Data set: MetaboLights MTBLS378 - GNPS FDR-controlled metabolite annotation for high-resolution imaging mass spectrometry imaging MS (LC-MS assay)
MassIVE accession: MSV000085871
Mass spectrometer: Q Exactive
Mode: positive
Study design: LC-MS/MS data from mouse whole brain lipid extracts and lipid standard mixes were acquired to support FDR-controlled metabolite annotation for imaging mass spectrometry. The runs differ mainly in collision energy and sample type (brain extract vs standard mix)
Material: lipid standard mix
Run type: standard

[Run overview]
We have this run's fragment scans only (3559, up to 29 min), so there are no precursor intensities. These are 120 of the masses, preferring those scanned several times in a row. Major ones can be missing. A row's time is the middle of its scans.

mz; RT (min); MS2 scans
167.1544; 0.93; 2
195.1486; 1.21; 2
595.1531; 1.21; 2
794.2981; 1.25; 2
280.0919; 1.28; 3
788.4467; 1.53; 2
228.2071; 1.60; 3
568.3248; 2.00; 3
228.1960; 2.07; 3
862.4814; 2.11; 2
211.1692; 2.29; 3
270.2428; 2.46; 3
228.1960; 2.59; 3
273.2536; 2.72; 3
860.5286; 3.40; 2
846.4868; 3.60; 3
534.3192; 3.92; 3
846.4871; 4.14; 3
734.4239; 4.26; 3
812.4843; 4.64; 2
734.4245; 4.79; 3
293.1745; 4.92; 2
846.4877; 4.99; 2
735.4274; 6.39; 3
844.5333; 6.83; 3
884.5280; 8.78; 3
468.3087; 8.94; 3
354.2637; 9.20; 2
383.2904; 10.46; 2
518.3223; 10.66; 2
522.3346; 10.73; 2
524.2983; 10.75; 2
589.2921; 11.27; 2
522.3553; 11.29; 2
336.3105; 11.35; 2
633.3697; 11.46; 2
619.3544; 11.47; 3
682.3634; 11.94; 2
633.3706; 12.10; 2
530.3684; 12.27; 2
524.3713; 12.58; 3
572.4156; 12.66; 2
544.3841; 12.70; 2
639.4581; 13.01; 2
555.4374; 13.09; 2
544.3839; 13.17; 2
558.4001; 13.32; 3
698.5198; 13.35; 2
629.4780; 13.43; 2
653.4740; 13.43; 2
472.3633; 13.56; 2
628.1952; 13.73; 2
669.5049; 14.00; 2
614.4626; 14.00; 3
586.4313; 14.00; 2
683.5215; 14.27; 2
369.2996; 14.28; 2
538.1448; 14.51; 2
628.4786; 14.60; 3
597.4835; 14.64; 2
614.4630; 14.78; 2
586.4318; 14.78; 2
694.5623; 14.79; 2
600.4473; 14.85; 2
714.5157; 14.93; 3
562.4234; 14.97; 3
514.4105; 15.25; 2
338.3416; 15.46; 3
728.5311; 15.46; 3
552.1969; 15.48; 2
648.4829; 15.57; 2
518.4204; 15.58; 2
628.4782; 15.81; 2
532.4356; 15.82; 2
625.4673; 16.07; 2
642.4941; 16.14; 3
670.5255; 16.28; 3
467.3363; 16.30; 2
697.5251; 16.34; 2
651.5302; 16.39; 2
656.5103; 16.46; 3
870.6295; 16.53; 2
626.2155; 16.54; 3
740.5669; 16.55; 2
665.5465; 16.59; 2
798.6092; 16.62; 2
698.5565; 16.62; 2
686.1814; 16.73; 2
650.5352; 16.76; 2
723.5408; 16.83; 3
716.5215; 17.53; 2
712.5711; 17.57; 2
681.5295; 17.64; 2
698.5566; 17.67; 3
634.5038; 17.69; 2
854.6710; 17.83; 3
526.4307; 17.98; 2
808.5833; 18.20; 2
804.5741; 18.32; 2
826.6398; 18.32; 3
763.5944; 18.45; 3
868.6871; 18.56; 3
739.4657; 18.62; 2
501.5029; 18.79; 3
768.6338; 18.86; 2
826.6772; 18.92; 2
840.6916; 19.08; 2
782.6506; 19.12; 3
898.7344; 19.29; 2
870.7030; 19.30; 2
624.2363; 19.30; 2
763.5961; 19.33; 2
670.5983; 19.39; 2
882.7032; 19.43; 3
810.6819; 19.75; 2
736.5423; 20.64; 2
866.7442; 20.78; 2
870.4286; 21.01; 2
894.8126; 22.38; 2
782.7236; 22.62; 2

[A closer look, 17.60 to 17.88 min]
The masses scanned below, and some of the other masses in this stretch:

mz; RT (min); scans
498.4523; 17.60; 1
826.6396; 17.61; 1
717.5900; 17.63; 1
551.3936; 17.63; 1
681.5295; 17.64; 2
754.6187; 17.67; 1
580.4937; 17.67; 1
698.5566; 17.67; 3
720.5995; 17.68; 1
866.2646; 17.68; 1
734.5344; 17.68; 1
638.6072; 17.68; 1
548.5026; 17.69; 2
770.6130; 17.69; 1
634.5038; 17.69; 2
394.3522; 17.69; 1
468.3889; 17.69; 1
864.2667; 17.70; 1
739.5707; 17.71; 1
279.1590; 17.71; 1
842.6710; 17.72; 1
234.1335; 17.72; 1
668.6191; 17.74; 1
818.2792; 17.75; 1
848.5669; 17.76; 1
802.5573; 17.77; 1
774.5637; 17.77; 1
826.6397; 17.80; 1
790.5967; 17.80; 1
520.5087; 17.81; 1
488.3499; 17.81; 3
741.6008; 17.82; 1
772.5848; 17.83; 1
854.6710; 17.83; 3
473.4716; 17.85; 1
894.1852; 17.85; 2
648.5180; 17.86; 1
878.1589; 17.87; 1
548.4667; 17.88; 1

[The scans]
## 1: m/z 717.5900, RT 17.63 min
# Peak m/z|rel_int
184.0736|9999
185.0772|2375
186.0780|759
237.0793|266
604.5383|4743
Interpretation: sphingomyelin; SM 35:1;O2; C40H81N2O6P; [M+H]+.

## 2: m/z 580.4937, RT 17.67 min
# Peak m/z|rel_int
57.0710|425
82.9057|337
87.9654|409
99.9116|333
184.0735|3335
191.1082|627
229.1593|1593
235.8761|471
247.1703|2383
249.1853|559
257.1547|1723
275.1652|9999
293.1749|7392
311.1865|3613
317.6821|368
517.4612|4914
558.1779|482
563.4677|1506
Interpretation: Formula only (level 4): C35H62O5, [M+NH4]+.
Peak assignments:
229.1593 C16H21O+
247.1703 C16H23O2+
249.1853 C16H25O2+
257.1547 C17H21O2+
275.1652 C17H23O3+
293.1749 C17H25O4+
311.1865 C17H27O5+
517.4612 C34H61O3+ loss of CH5NO2
563.4677 C35H63O5+ loss of NH3

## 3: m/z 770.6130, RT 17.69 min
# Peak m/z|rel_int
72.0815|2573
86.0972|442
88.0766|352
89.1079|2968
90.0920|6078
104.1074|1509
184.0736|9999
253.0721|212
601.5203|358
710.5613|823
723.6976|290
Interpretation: Fragments with one fitting formula: 104.1074 C5H14NO+, 90.0920 C4H12NO+, 89.1079 C4H13N2+, 72.0815 C4H10N+. Possible markers: 104.1074 (choline). No formula scored well. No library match.

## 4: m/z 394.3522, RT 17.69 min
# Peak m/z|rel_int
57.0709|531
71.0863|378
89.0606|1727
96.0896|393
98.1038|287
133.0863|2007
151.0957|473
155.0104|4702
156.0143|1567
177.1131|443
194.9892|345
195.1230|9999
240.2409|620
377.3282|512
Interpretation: Best ion formula, uncertain: C21H48NO5+.
Peak assignments:
57.0709 C4H9+
195.1230 C8H19O5+
377.3282 C21H45O5+ loss of NH3
Candidates for C21H44O5 [M+NH4]+, with the chance of each:
18% 2-[2-[2-(2-tridecoxyethoxy)ethoxy]ethoxy]ethanol, CCCCCCCCCCCCCOCCOCCOCCOCCO
4% 2-[2-[2-(2-tridecan-7-yloxyethoxy)ethoxy]ethoxy]ethanol, CCCCCCC(CCCCCC)OCCOCCOCCOCCO
4% CCCCCCCCCCCC(C)OCCOCCOCCOCCO (in silico)
74% not listed

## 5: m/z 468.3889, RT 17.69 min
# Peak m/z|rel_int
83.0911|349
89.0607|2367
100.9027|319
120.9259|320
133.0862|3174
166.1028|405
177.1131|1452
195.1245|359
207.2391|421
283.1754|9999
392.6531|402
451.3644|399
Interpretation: Ion C24H54NO7+, likely [M+NH4]+ of C24H50O7; structure open. Likely class: Organooxygen compounds.
Peak assignments:
283.1754 C12H27O7+

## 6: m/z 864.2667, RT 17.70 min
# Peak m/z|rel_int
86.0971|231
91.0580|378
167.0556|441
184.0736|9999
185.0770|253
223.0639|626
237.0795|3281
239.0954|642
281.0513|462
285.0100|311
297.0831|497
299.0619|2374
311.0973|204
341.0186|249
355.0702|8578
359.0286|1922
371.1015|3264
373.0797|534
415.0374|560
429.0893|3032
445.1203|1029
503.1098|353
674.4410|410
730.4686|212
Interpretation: Likely siloxane background ion.

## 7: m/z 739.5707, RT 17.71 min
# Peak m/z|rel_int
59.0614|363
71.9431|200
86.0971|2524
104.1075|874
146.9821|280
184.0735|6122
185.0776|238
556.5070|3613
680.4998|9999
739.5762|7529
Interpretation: Appears at about the same time as scan 1, and the two masses fit one molecule, C40H81N2O6P, as [M+H]+ there and [M+Na]+ here. That would make the ion C40H81N2NaO6P+.
Peak assignments:
86.0971 C5H12N+
104.1075 C5H14NO+
556.5070 C35H67NNaO2+
680.4998 C37H72NNaO6P+ loss of C3H9N
739.5762 precursor

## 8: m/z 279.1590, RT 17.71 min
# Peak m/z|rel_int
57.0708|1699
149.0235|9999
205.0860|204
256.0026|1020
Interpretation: Tentatively Dibutyl phthalate, CCCCOC(=O)c1ccccc1C(=O)OCCCC or a related isomer (C16H22O4, [M+H]+).
Peak assignments:
57.0708 C4H9+
149.0235 C8H5O3+

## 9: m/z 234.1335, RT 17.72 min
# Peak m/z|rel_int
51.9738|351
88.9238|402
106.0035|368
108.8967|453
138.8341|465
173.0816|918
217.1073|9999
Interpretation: Composition C10H20NO5+; not identified further.
Peak assignments:
173.0816 C8H13O4+ loss of C2H7NO
217.1073 C10H17O5+ loss of NH3

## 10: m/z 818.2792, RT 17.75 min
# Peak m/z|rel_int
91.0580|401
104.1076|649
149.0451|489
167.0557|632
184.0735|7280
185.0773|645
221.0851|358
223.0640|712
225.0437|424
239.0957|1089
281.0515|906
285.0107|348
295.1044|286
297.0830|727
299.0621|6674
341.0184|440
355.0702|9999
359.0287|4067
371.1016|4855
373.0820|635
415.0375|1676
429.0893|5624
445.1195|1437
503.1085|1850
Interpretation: Likely siloxane background ion.

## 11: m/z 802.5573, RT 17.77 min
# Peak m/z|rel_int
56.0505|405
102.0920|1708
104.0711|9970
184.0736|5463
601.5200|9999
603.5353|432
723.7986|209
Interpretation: Fragments with one fitting formula: 104.0711 C4H10NO2+, 102.0920 C5H12NO+. No formula scored well. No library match.

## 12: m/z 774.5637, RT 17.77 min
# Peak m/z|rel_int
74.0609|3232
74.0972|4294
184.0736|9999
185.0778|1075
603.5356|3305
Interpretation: Ion C42H81NO9P+, likely [M+H]+ of C42H80NO9P; structure open. Likely class: Glycerophospholipids.
Peak assignments:
74.0609 C3H8NO+
74.0972 C4H12N+
603.5356 C39H71O4+

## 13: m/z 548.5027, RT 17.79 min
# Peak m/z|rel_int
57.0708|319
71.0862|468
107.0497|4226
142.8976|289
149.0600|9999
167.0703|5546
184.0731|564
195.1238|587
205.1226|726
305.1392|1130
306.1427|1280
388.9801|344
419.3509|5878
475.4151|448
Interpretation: Likely Irganox 1076, CCCCCCCCCCCCCCCCCCOC(=O)CCc1cc(C(C)(C)C)c(O)c(C(C)(C)C)c1 or a close isomer (C35H62O3, [M+NH4]+). Likely class: Fatty Acyls.
Peak assignments:
71.0862 C5H11+
107.0497 C7H7O+
149.0600 C9H9O2+
167.0703 C9H11O3+
205.1226 C13H17O2+
475.4151 C31H55O3+ loss of C4H11N

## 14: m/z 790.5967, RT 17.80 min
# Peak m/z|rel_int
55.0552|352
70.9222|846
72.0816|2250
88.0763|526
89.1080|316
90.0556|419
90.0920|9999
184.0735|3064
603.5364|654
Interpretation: Best ion formula, uncertain: C43H85NO9P+. This ion alone may not settle the call.
Peak assignments:
72.0816 C4H10N+
88.0763 C4H10NO+
90.0556 C3H8NO2+
90.0920 C4H12NO+
603.5364 C39H71O4+

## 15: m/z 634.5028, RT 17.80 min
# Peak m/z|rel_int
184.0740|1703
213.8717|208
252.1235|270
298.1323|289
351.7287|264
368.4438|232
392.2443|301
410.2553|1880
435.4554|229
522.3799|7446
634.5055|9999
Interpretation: Formula candidates: C38H68NO6+, score 0.43. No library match.

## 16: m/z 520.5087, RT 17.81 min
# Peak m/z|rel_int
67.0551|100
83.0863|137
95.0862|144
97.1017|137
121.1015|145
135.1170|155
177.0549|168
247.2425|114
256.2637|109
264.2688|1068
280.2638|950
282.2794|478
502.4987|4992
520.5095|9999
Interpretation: Composition C34H66NO2+; not identified further. Likely class: Sphingolipids.
Peak assignments:
264.2688 C18H34N+
280.2638 C18H34NO+
282.2794 C18H36NO+
502.4987 C34H64NO+ loss of H2O
520.5095 precursor

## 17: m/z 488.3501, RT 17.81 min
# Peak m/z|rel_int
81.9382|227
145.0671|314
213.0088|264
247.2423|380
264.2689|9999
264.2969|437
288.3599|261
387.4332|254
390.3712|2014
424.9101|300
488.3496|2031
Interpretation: Likely the lipid CerP 26:1;O2 (C26H52NO6P, [M+H-H2O]+). A better scan would help confirm this.
Peak assignments:
264.2689 C18H34N+
488.3496 precursor

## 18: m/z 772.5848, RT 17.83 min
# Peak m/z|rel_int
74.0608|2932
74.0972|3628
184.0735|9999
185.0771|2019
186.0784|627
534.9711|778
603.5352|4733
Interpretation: Composition C43H83NO8P+; not identified further.
Peak assignments:
74.0608 C3H8NO+
74.0972 C4H12N+
603.5352 C39H71O4+

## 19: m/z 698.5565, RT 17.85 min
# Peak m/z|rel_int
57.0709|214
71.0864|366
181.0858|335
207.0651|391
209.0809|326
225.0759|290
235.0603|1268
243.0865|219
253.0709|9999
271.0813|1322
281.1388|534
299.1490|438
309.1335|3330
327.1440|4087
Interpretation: Ion C40H76NO8+, likely [M+NH4]+ of C40H72O8; structure open.
Peak assignments:
235.0603 C12H11O5+
253.0709 C12H13O6+
271.0813 C12H15O7+
281.1388 C15H21O5+
299.1490 C15H23O6+
309.1335 C16H21O6+
327.1440 C16H23O7+

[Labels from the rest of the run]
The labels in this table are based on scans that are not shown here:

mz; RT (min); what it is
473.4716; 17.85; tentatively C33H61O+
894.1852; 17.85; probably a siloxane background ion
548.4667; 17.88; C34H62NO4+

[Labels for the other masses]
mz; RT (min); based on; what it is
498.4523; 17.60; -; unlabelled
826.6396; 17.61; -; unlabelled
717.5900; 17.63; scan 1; SM 35:1;O2, C40H81N2O6P [M+H]+
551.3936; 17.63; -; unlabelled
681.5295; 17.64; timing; probably [M+H]+ of the molecule that gives 698.5566 (C40H72O8)
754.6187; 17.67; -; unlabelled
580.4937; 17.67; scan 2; probably C35H62O5 [M+NH4]+
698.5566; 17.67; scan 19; probably C40H72O8 [M+NH4]+
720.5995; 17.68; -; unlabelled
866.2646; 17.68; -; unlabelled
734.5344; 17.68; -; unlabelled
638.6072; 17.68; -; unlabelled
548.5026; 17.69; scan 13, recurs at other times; likely Irganox 1076 or an isomer, C35H62O3 [M+NH4]+, usually a lab contaminant (perhaps background, or a peak's tail)
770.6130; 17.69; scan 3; unlabelled
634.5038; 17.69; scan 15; unlabelled
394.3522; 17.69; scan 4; tentatively C21H48NO5+
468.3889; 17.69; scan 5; probably C24H50O7 [M+NH4]+
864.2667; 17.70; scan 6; probably a siloxane background ion
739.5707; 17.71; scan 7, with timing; probably [M+Na]+ of the molecule that gives 717.5900 (SM 35:1;O2)
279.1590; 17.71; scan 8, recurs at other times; tentatively Dibutyl phthalate or an isomer, C16H22O4 [M+H]+, usually a lab contaminant (perhaps background, or a peak's tail)
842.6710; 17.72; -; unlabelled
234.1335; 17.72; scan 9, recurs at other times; C10H20NO5+ (perhaps background, or a peak's tail)
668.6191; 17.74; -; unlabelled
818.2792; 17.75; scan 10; probably a siloxane background ion
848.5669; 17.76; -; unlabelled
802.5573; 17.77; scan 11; unlabelled
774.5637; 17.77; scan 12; probably C42H80NO9P [M+H]+
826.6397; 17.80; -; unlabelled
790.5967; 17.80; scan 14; tentatively C43H85NO9P+
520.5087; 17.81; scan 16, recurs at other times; C34H66NO2+ (perhaps background, or a peak's tail)
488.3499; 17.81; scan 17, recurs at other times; likely CerP 26:1;O2, C26H52NO6P [M+H-H2O]+, often an added standard (perhaps background, or a peak's tail)
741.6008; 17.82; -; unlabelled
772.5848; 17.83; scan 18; C43H83NO8P+
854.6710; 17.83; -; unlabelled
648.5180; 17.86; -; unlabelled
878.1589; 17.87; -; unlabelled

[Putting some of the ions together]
- At 17.63 min, 2 masses probably come from one molecule, SM 35:1;O2 (C40H81N2O6P): 717.5900 [M+H]+ and 739.5707 [M+Na]+.
- At 17.67 min, 2 masses probably come from one molecule, C40H72O8: 698.5566 [M+NH4]+ and 681.5295 [M+H]+.